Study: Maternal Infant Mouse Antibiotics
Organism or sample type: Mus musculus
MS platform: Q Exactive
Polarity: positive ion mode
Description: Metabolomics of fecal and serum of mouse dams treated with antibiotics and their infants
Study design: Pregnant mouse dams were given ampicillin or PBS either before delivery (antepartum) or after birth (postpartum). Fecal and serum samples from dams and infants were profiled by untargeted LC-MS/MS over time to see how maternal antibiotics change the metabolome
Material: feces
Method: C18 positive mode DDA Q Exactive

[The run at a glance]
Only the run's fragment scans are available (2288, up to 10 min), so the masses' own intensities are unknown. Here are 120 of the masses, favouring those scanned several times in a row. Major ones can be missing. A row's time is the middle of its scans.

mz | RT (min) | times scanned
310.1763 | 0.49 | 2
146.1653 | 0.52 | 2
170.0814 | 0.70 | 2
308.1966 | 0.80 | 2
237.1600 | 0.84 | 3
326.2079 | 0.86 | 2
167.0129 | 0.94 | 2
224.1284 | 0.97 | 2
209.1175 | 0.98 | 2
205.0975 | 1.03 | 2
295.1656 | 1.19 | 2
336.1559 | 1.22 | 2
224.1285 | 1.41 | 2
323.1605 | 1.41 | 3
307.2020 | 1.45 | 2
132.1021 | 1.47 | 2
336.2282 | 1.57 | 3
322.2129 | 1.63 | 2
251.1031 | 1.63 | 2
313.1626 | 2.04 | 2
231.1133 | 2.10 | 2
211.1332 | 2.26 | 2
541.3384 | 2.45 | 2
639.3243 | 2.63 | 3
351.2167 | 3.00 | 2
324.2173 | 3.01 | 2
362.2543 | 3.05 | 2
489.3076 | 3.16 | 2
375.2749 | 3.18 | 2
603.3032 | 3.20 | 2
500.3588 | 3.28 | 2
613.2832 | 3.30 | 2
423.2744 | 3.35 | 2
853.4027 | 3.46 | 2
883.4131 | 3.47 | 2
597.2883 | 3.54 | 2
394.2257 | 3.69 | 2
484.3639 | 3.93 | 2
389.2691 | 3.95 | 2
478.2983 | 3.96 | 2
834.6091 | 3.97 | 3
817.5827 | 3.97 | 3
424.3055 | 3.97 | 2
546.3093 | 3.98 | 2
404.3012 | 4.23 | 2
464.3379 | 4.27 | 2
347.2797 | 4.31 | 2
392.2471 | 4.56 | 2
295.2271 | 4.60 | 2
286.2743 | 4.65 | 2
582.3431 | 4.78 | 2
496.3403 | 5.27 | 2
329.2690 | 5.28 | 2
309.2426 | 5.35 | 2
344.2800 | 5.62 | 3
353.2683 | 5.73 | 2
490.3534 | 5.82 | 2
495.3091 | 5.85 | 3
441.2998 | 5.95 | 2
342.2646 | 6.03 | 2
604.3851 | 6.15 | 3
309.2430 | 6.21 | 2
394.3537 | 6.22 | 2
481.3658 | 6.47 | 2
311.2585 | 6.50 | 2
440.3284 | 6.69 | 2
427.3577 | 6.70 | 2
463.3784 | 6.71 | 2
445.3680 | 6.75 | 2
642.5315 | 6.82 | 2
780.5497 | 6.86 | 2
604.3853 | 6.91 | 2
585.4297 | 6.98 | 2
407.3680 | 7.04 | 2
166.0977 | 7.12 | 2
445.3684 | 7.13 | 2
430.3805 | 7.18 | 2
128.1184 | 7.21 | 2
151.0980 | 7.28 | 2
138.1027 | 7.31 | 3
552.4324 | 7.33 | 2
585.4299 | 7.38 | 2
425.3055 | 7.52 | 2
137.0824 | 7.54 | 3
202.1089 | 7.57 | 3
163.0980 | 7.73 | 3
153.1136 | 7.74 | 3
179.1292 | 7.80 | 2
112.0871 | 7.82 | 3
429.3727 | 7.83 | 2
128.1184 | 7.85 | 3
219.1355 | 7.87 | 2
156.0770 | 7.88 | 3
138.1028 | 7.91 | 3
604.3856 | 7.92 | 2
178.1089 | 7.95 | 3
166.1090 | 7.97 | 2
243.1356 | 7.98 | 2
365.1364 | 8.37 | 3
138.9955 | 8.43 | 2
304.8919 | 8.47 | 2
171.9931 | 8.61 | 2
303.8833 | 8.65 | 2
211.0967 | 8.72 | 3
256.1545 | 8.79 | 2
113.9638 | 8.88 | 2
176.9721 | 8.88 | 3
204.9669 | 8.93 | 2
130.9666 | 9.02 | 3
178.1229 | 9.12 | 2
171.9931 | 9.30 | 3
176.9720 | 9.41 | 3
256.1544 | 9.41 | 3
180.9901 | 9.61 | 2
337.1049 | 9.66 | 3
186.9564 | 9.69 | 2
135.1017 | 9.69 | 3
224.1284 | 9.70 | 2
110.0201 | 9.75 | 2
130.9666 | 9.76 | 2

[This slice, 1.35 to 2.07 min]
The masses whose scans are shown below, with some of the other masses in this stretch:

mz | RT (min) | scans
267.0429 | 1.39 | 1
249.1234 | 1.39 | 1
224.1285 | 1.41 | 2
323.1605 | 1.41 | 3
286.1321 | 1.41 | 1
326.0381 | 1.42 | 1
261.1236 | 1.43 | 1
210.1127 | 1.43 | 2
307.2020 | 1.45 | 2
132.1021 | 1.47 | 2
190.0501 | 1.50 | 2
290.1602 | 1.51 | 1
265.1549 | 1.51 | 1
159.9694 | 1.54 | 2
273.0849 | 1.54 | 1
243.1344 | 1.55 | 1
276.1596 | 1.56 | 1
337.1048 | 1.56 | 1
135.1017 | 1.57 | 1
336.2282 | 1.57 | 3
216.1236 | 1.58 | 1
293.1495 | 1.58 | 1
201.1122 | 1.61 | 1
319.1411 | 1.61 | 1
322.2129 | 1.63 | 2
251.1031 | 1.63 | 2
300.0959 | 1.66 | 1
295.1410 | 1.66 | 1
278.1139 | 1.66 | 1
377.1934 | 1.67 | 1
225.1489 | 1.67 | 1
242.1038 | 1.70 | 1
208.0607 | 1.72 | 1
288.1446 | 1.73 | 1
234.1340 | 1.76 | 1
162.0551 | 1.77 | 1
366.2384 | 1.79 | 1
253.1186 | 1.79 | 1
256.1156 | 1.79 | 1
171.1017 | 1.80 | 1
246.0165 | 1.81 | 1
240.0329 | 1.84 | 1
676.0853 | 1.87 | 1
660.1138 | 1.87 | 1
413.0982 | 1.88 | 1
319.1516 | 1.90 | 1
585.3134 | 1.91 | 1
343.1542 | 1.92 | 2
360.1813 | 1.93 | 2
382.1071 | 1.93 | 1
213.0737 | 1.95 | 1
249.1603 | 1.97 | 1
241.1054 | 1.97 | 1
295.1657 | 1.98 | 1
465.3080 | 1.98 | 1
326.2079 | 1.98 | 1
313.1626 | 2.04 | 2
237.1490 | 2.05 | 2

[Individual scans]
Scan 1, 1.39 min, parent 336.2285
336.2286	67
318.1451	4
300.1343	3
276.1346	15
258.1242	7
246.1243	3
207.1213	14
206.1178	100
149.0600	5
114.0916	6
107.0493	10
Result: C18H30N3O3+; most likely C18H29N3O3 as [M+H]+. No structure assigned. (p = 0.95). Class: Phenols.
Peak formulas, by exact mass: 107.0493 C7H7O+ | 114.0916 C6H12NO+ | 149.0600 C9H9O2+ | 206.1178 C12H16NO2+ | 336.2286 precursor
Ranked candidates for C18H29N3O3 [M+H]+: CC(=O)NCCCCNCCCNC(=O)CCc1ccc(O)cc1 (in silico) (22%) | none of these (78%)

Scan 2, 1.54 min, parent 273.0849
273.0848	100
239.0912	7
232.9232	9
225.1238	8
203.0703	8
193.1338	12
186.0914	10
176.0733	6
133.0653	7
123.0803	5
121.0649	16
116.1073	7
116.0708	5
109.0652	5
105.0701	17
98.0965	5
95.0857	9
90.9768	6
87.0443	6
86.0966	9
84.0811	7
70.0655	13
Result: Ion formula C12H14N2NaO4+; adduct and structure open. This ion alone may not settle the call. (p = 0.97).
Peak formulas, by exact mass: 70.0655 C4H8N+ | 84.0811 C5H10N+ | 87.0443 C4H7O2+ | 95.0857 C7H11+ | 98.0965 C6H12N+ | 105.0701 C8H9+ | 109.0652 C7H9O+ | 116.0708 C5H10NO2+ | 121.0649 C8H9O+ | 123.0803 C8H11O+ | 133.0653 C9H9O+ | 186.0914 C12H12NO+ | 203.0703 C12H11O3+ | 273.0848 precursor

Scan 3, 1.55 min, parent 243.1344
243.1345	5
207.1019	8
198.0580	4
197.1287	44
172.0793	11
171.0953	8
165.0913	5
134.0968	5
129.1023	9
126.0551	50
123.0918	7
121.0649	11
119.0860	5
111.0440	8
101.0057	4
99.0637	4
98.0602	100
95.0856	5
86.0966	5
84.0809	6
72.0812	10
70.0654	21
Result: C11H19N2O4+; most likely C11H18N2O4 as [M+H]+. No structure assigned. (p = 0.91). Class: Carboxylic acids and derivatives.
Peak formulas, by exact mass: 70.0654 C4H8N+ | 72.0812 C4H10N+ | 84.0809 C5H10N+ | 86.0966 C5H12N+ | 95.0856 C7H11+ | 98.0602 C5H8NO+ | 111.0440 C6H7O2+ | 119.0860 C9H11+ | 121.0649 C8H9O+ | 123.0918 C7H11N2+ | 126.0551 C6H8NO2+ | 129.1023 C6H13N2O+ | 134.0968 C9H12N+ | 165.0913 C10H13O2+ | 197.1287 C10H17N2O2+ | 243.1345 precursor
Ranked candidates for C11H18N2O4 [M+H]+: CC(C)C(NC(=O)CN1CCCC1=O)C(=O)O (8%) | CC(C)C(NC(=O)C1CCCN1C=O)C(=O)O (in silico) (5%) | none of these (87%)

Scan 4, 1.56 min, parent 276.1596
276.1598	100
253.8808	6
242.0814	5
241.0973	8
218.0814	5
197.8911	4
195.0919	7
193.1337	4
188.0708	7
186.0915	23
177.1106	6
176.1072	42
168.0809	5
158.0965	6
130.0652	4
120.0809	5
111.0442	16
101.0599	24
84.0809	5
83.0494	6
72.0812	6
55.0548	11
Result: Ion formula C16H22NO3+; adduct and structure open. (p = 0.94).
Peak formulas, by exact mass: 55.0548 C4H7+ | 72.0812 C4H10N+ | 83.0494 C5H7O+ | 84.0809 C5H10N+ | 101.0599 C5H9O2+ | 111.0442 C6H7O2+ | 120.0809 C8H10N+ | 130.0652 C9H8N+ | 158.0965 C11H12N+ | 176.1072 C11H14NO+ | 186.0915 C12H12NO+ | 188.0708 C11H10NO2+ | 218.0814 C12H12NO3+ | 276.1598 precursor

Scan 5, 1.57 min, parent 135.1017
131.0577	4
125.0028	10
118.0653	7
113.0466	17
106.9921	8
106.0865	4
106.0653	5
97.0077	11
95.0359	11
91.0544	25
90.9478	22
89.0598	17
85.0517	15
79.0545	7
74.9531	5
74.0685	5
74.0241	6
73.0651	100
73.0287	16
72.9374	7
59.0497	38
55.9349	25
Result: C6H15O3+; most likely C6H14O3 as [M+H]+. No structure assigned. (p = 0.98).
Peak formulas, by exact mass: 59.0497 C3H7O+ | 73.0287 C3H5O2+ | 73.0651 C4H9O+ | 89.0598 C4H9O2+

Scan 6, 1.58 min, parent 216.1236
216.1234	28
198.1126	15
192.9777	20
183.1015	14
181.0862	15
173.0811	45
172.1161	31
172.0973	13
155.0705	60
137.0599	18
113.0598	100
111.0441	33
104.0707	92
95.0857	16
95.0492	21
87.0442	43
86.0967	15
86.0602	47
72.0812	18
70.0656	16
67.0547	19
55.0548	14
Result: Ion formula C10H18NO4+; adduct and structure open. (p = 1.00).
Peak formulas, by exact mass: 55.0548 C4H7+ | 67.0547 C5H7+ | 70.0656 C4H8N+ | 72.0812 C4H10N+ | 86.0602 C4H8NO+ | 86.0967 C5H12N+ | 87.0442 C4H7O2+ | 95.0492 C6H7O+ | 95.0857 C7H11+ | 104.0707 C4H10NO2+ | 111.0441 C6H7O2+ | 113.0598 C6H9O2+ | 137.0599 C8H9O2+ | 155.0705 C8H11O3+ | 172.0973 C8H14NO3+ | 173.0811 C8H13O4+ | 181.0862 C10H13O3+ | 198.1126 C10H16NO3+ | 216.1234 precursor

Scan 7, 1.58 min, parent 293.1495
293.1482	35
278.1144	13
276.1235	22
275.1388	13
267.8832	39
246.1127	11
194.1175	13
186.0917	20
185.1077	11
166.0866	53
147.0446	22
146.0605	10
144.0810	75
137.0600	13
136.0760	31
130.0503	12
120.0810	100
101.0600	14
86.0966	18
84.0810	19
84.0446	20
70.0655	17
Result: C15H21N2O4+; most likely C15H20N2O4 as [M+H]+. No structure assigned. (p = 0.78).
Peak formulas, by exact mass: 70.0655 C4H8N+ | 84.0446 C4H6NO+ | 84.0810 C5H10N+ | 86.0966 C5H12N+ | 101.0600 C5H9O2+ | 120.0810 C8H10N+ | 130.0503 C5H8NO3+ | 136.0760 C8H10NO+ | 137.0600 C8H9O2+ | 144.0810 C10H10N+ | 146.0605 C9H8NO+ | 147.0446 C9H7O2+ | 166.0866 C9H12NO2+ | 185.1077 C12H13N2+ | 186.0917 C12H12NO+ | 194.1175 C11H16NO2+ | 246.1127 C14H16NO3+ | 275.1388 C15H19N2O3+ | 276.1235 C15H18NO4+ | 293.1482 precursor

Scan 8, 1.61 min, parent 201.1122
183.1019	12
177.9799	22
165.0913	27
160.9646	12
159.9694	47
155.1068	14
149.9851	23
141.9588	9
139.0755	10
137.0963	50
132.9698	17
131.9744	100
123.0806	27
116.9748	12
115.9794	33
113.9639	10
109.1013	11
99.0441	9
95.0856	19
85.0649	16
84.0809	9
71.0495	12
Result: C10H17O4+; most likely C10H16O4 as [M+H]+. No structure assigned. Much of the strong signal is not assigned to this ion.

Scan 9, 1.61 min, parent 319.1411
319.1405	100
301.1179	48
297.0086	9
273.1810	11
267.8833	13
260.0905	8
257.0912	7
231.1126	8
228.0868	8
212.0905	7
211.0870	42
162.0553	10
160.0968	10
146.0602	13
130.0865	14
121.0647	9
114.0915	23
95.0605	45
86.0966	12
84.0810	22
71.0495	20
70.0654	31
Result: Ion formula probably C15H19N4O4+. This scan alone may not settle the call. (p = 0.80).
Peak formulas, by exact mass: 70.0654 C4H8N+ | 71.0495 C4H7O+ | 84.0810 C5H10N+ | 86.0966 C5H12N+ | 95.0605 C5H7N2+ | 114.0915 C6H12NO+ | 121.0647 C8H9O+ | 130.0865 C6H12NO2+ | 146.0602 C9H8NO+ | 160.0968 C7H14NO3+ | 162.0553 C9H8NO2+ | 211.0870 C13H11N2O+ | 231.1126 C13H15N2O2+ | 260.0905 C12H12N4O3+• | 319.1405 precursor

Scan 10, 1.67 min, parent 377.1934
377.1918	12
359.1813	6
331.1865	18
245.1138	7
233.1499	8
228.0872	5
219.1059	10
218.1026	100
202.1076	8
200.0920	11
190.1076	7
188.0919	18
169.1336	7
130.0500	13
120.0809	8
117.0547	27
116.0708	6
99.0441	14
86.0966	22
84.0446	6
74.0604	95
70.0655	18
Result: C16H29N2O8+; most likely C16H28N2O8 as [M+H]+. No structure assigned. (p = 0.79).
Peak formulas, by exact mass: 70.0655 C4H8N+ | 74.0604 C3H8NO+ | 84.0446 C4H6NO+ | 86.0966 C5H12N+ | 99.0441 C5H7O2+ | 116.0708 C5H10NO2+ | 117.0547 C5H9O3+ | 120.0809 C8H10N+ | 130.0500 C5H8NO3+ | 169.1336 C9H17N2O+ | 188.0919 C8H14NO4+ | 190.1076 C8H16NO4+ | 200.0920 C9H14NO4+ | 202.1076 C9H16NO4+ | 218.1026 C9H16NO5+ | 228.0872 C10H14NO5+ | 233.1499 C10H21N2O4+ | 245.1138 C10H17N2O5+ | 331.1865 C15H27N2O6+ | 359.1813 C16H27N2O7+ | 377.1918 precursor

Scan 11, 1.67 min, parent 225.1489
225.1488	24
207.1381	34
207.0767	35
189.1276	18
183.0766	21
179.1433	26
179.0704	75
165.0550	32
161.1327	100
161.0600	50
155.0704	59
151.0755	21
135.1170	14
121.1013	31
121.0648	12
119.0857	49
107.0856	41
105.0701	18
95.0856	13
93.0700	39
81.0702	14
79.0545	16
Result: C13H21O3+; most likely C13H20O3 as [M+H]+. No structure assigned. (p = 0.89).
Peak formulas, by exact mass: 79.0545 C6H7+ | 81.0702 C6H9+ | 93.0700 C7H9+ | 95.0856 C7H11+ | 105.0701 C8H9+ | 107.0856 C8H11+ | 119.0857 C9H11+ | 121.0648 C8H9O+ | 151.0755 C9H11O2+ | 155.0704 C8H11O3+ | 161.1327 C12H17+ | 179.1433 C12H19O+ | 189.1276 C13H17O+ | 207.1381 C13H19O2+ | 225.1488 precursor

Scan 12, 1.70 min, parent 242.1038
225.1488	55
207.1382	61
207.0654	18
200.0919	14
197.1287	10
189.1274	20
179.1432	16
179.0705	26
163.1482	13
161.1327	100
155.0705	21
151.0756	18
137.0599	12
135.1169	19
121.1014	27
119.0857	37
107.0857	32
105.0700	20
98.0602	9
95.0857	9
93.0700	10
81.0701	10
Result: Low-mass fragments fit 155.0705 C8H11O3+, 151.0756 C9H11O2+, 137.0599 C8H9O2+, 119.0857 C9H11+, 107.0857 C8H11+, 105.0700 C8H9+, 98.0602 C5H8NO+, 95.0857 C7H11+, 93.0700 C7H9+, 81.0701 C6H9+.

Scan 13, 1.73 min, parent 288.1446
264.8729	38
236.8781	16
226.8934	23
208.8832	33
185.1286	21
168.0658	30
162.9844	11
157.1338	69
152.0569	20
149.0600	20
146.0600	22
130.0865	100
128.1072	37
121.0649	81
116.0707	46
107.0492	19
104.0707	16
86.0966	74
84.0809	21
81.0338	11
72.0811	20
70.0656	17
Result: Ion formula probably C13H22NO6+. (p = 0.53).
Peak formulas, by exact mass: 70.0656 C4H8N+ | 72.0811 C4H10N+ | 81.0338 C5H5O+ | 84.0809 C5H10N+ | 86.0966 C5H12N+ | 104.0707 C4H10NO2+ | 107.0492 C7H7O+ | 116.0707 C5H10NO2+ | 121.0649 C8H9O+ | 128.1072 C7H14NO+ | 130.0865 C6H12NO2+ | 146.0600 C9H8NO+ | 149.0600 C9H9O2+ | 168.0658 C8H10NO3+

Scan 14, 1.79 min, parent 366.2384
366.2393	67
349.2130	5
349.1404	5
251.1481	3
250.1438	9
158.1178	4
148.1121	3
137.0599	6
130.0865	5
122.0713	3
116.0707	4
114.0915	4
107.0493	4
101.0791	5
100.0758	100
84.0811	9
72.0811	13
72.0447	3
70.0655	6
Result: C19H32N3O4+; most likely C19H31N3O4 as [M+H]+. No structure assigned. (p = 0.88).
Peak formulas, by exact mass: 70.0655 C4H8N+ | 72.0811 C4H10N+ | 84.0811 C5H10N+ | 100.0758 C5H10NO+ | 107.0493 C7H7O+ | 114.0915 C6H12NO+ | 130.0865 C6H12NO2+ | 137.0599 C8H9O2+ | 158.1178 C8H16NO2+ | 250.1438 C14H20NO3+ | 349.2130 C19H29N2O4+ | 366.2393 precursor
Ranked candidates for C19H31N3O4 [M+H]+: COc1cc(CCC(=O)NCCCCNCCCNC(C)=O)ccc1O (in silico) (19%) | none of these (81%)

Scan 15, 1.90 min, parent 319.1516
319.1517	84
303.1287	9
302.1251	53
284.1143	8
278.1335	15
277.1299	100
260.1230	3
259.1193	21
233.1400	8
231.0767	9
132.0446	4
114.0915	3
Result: Ion formula probably C14H19N6O3+. (p = 0.77).
Peak formulas, by exact mass: 231.0767 C12H11N2O3+ | 233.1400 C12H17N4O+ | 259.1193 C13H15N4O2+ | 277.1299 C13H17N4O3+ | 284.1143 C14H14N5O2+ | 302.1251 C14H16N5O3+ | 319.1517 precursor

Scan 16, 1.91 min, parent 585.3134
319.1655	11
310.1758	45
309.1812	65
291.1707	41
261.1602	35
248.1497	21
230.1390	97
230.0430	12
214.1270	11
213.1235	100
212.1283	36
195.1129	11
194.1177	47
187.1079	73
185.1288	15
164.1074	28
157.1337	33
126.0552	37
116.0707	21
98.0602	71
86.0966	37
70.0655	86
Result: C27H45N4O10+; most likely C27H44N4O10 as [M+H]+. No structure assigned. (p = 0.92). Class: Carboxylic acids and derivatives.
Peak formulas, by exact mass: 70.0655 C4H8N+ | 86.0966 C5H12N+ | 98.0602 C5H8NO+ | 116.0707 C5H10NO2+ | 126.0552 C6H8NO2+ | 157.1337 C8H17N2O+ | 164.1074 C10H14NO+ | 185.1288 C9H17N2O2+ | 187.1079 C8H15N2O3+ | 194.1177 C11H16NO2+ | 195.1129 C10H15N2O2+ | 212.1283 C11H18NO3+ | 213.1235 C10H17N2O3+ | 230.1390 C11H20NO4+ | 248.1497 C11H22NO5+ | 261.1602 C15H21N2O2+ | 291.1707 C16H23N2O3+ | 309.1812 C16H25N2O4+ | 310.1758 C15H24N3O4+ | 319.1655 C17H23N2O4+
Ranked candidates for C27H44N4O10 [M+H]+: CC(C)CC(NCC(=O)C(O)C(O)C(O)CO)C(=O)N1CCCC1C(=O)N1CCCC1C(=O)N1CCCC1C(=O)O (in silico) (12%) | CCC(C)C(NCC(=O)C(O)C(O)C(O)CO)C(=O)N1CCCC1C(=O)N1CCCC1C(=O)N1CCCC1C(=O)O (in silico) (5%) | none of these (83%)

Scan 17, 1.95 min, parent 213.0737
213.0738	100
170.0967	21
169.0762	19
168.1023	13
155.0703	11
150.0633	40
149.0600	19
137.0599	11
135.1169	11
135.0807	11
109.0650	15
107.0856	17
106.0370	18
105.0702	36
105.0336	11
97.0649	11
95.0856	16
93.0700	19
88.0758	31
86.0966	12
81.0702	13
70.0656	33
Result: Low-mass fragments fit 97.0649 C6H9O+, 81.0702 C6H9+, 70.0656 C4H8N+.

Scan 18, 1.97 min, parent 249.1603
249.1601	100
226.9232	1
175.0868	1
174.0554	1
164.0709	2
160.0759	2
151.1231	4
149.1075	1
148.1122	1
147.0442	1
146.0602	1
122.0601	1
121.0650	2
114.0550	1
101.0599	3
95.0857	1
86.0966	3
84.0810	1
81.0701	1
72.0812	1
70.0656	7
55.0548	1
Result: Tentative formulas, best first: C14H21N2O2+, score 0.55. Top candidate: [M+H]+ of C14H20N2O2. Assuming C14H21N2O2+: peaks explained: 175.0868 C10H11N2O+, 164.0709 C9H10NO2+, 160.0759 C10H10NO+, 151.1231 C9H15N2+, 149.1075 C9H13N2+, 148.1122 C10H14N+, 147.0442 C9H7O2+, 146.0602 C9H8NO+, 122.0601 C7H8NO+, 121.0650 C8H9O+, 114.0550 C5H8NO2+, 101.0599 C5H9O2+, 95.0857 C7H11+, 86.0966 C5H12N+, 84.0810 C5H10N+, 81.0701 C6H9+, 72.0812 C4H10N+, 70.0656 C4H8N+, 55.0548 C4H7+.

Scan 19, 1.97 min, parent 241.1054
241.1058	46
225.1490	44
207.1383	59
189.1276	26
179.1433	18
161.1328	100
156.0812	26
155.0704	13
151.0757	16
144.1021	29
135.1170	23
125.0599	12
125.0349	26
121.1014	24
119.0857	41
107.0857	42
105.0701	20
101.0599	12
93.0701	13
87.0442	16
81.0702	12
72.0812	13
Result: Low-mass fragments fit 155.0704 C8H11O3+, 151.0757 C9H11O2+, 125.0599 C7H9O2+, 119.0857 C9H11+, 107.0857 C8H11+, 105.0701 C8H9+, 101.0599 C5H9O2+, 93.0701 C7H9+, 87.0442 C4H7O2+, 81.0702 C6H9+, 72.0812 C4H10N+.

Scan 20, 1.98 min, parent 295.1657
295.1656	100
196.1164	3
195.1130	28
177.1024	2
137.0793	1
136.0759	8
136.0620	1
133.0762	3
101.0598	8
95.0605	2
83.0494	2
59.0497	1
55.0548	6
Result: Ion formula C15H23N2O4+; adduct and structure open. (p = 1.00).
Peak formulas, by exact mass: 55.0548 C4H7+ | 83.0494 C5H7O+ | 95.0605 C5H7N2+ | 101.0598 C5H9O2+ | 133.0762 C8H9N2+ | 136.0759 C8H10NO+ | 177.1024 C10H13N2O+ | 195.1130 C10H15N2O2+ | 295.1656 precursor

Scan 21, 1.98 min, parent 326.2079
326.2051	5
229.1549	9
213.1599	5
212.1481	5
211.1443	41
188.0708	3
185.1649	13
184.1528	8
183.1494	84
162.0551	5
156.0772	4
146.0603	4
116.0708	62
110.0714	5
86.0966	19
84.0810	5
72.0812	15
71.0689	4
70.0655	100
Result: C16H28N3O4+; most likely C16H27N3O4 as [M+H]+. No structure assigned. (p = 0.97). Class: Carboxylic acids and derivatives.
Peak formulas, by exact mass: 70.0655 C4H8N+ | 72.0812 C4H10N+ | 84.0810 C5H10N+ | 86.0966 C5H12N+ | 110.0714 C5H8N3+ | 116.0708 C5H10NO2+ | 162.0551 C9H8NO2+ | 183.1494 C10H19N2O+ | 185.1649 C10H21N2O+ | 211.1443 C11H19N2O2+ | 213.1599 C11H21N2O2+ | 229.1549 C11H21N2O3+ | 326.2051 precursor
Ranked candidates for C16H27N3O4 [M+H]+: Pro-Leu-Pro, CC(C)CC(NC(=O)C1CCCN1)C(=O)N1CCCC1C(=O)O (21%) | Pro-Ile-Pro, CCC(C)C(NC(=O)C1CCCN1)C(=O)N1CCCC1C(=O)O (18%) | none of these (61%)

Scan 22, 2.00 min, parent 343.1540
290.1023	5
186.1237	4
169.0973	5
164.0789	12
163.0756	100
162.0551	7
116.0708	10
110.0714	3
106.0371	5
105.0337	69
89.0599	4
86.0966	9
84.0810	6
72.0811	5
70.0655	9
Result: Likely Di(propylene glycol) dibenzoate, CC(COCC(C)OC(=O)c1ccccc1)OC(=O)c1ccccc1 or a close isomer (C20H22O5, [M+H]+). This scan alone may not settle the call. (p = 0.84).
Peak formulas, by exact mass: 105.0337 C7H5O+ | 163.0756 C10H11O2+
Ranked candidates for C20H22O5 [M+H]+: Di(propylene glycol) dibenzoate, CC(COCC(C)OC(=O)c1ccccc1)OC(=O)c1ccccc1 (43%) | 2-(2-benzoyloxypropoxy)propyl benzoate, CC(COC(=O)c1ccccc1)OCC(C)OC(=O)c1ccccc1 (14%) | 3-(3-benzoyloxypropoxy)propyl benzoate, O=C(OCCCOCCCOC(=O)c1ccccc1)c1ccccc1 (7%) | 2-(1-benzoyloxypropan-2-yloxy)propyl benzoate, CC(COC(=O)c1ccccc1)OC(C)COC(=O)c1ccccc1 (4%) | none of these (32%)

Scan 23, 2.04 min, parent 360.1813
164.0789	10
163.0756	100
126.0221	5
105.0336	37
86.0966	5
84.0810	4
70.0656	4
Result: Tentatively Di(propylene glycol) dibenzoate, CC(COCC(C)OC(=O)c1ccccc1)OC(=O)c1ccccc1 (C20H22O5, [M+NH4]+). (p = 0.62). Class: Benzene and substituted derivatives.
Peak formulas, by exact mass: 105.0336 C7H5O+ | 163.0756 C10H11O2+
Ranked candidates for C20H22O5 [M+NH4]+: Di(propylene glycol) dibenzoate, CC(COCC(C)OC(=O)c1ccccc1)OC(=O)c1ccccc1 (62%) | 2-(2-benzoyloxypropoxy)propyl benzoate, CC(COC(=O)c1ccccc1)OCC(C)OC(=O)c1ccccc1 (14%) | 2-(1-benzoyloxypropan-2-yloxy)propyl benzoate, CC(COC(=O)c1ccccc1)OC(C)COC(=O)c1ccccc1 (6%) | 3-(3-benzoyloxypropoxy)propyl benzoate, O=C(OCCCOCCCOC(=O)c1ccccc1)c1ccccc1 (4%) | none of these (14%)

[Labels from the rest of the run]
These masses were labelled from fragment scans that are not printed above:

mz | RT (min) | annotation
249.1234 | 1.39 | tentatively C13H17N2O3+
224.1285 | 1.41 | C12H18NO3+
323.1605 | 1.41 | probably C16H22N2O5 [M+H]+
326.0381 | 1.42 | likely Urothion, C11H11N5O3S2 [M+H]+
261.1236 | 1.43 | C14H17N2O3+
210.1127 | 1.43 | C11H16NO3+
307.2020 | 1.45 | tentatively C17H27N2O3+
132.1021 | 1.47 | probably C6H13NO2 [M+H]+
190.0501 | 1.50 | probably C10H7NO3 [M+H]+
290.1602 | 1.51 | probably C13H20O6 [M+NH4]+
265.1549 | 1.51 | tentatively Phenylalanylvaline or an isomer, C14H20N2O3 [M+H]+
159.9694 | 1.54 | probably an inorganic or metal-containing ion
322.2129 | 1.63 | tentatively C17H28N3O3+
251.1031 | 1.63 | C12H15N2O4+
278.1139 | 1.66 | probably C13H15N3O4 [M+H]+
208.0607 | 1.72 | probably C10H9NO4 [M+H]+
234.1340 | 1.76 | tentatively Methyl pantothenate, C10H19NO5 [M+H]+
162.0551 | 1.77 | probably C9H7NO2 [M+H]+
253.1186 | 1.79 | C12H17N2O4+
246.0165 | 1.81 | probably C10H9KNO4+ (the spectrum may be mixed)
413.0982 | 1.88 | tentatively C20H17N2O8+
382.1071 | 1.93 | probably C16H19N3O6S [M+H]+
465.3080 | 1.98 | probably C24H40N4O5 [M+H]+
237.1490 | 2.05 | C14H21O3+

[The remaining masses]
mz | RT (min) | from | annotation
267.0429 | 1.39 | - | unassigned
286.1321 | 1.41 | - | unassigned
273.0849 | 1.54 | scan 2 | probably C12H14N2NaO4+
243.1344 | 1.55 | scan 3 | probably C11H18N2O4 [M+H]+
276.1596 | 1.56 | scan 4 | C16H22NO3+
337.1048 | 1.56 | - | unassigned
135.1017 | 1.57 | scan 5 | probably C6H14O3 [M+H]+
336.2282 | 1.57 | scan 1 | probably C18H29N3O3 [M+H]+
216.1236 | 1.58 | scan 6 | C10H18NO4+
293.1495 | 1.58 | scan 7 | probably C15H20N2O4 [M+H]+
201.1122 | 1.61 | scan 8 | probably C10H16O4 [M+H]+ (the spectrum may be mixed)
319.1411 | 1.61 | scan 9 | tentatively C15H19N4O4+
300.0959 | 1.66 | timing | probably [M+Na]+ of the molecule that gives 278.1139 (C13H15N3O4)
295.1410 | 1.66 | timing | probably [M+NH4]+ of the molecule that gives 278.1139 (C13H15N3O4)
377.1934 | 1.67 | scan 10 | probably C16H28N2O8 [M+H]+
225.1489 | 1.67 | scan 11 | probably C13H20O3 [M+H]+
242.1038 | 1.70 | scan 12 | unassigned
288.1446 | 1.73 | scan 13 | tentatively C13H22NO6+
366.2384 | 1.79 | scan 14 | probably C19H31N3O4 [M+H]+
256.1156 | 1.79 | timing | probably [M+Na]+ of the molecule that gives 234.1340 (tentatively Methyl pantothenate)
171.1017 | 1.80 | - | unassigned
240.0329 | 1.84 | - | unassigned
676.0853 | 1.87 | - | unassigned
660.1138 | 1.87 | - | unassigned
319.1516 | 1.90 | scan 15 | tentatively C14H19N6O3+
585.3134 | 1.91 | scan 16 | probably C27H44N4O10 [M+H]+
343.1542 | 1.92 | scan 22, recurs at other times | likely Di(propylene glycol) dibenzoate or an isomer, C20H22O5 [M+H]+, usually a lab contaminant (perhaps background, or a peak's tail)
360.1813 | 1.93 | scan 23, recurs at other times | tentatively Di(propylene glycol) dibenzoate, C20H22O5 [M+NH4]+, usually a lab contaminant (perhaps background, or a peak's tail)
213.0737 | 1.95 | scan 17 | unassigned
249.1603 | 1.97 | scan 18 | unassigned
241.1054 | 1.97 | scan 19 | unassigned
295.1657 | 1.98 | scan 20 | C15H23N2O4+
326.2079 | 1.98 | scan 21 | probably C16H27N3O4 [M+H]+
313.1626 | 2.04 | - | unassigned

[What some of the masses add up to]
- At 1.66 min, 3 masses probably come from one molecule, C13H15N3O4: 278.1139 [M+H]+, 300.0959 [M+Na]+ and 295.1410 [M+NH4]+.
- At 1.76 min, 2 masses probably come from one molecule, tentatively Methyl pantothenate (C10H19NO5): 234.1340 [M+H]+ and 256.1156 [M+Na]+.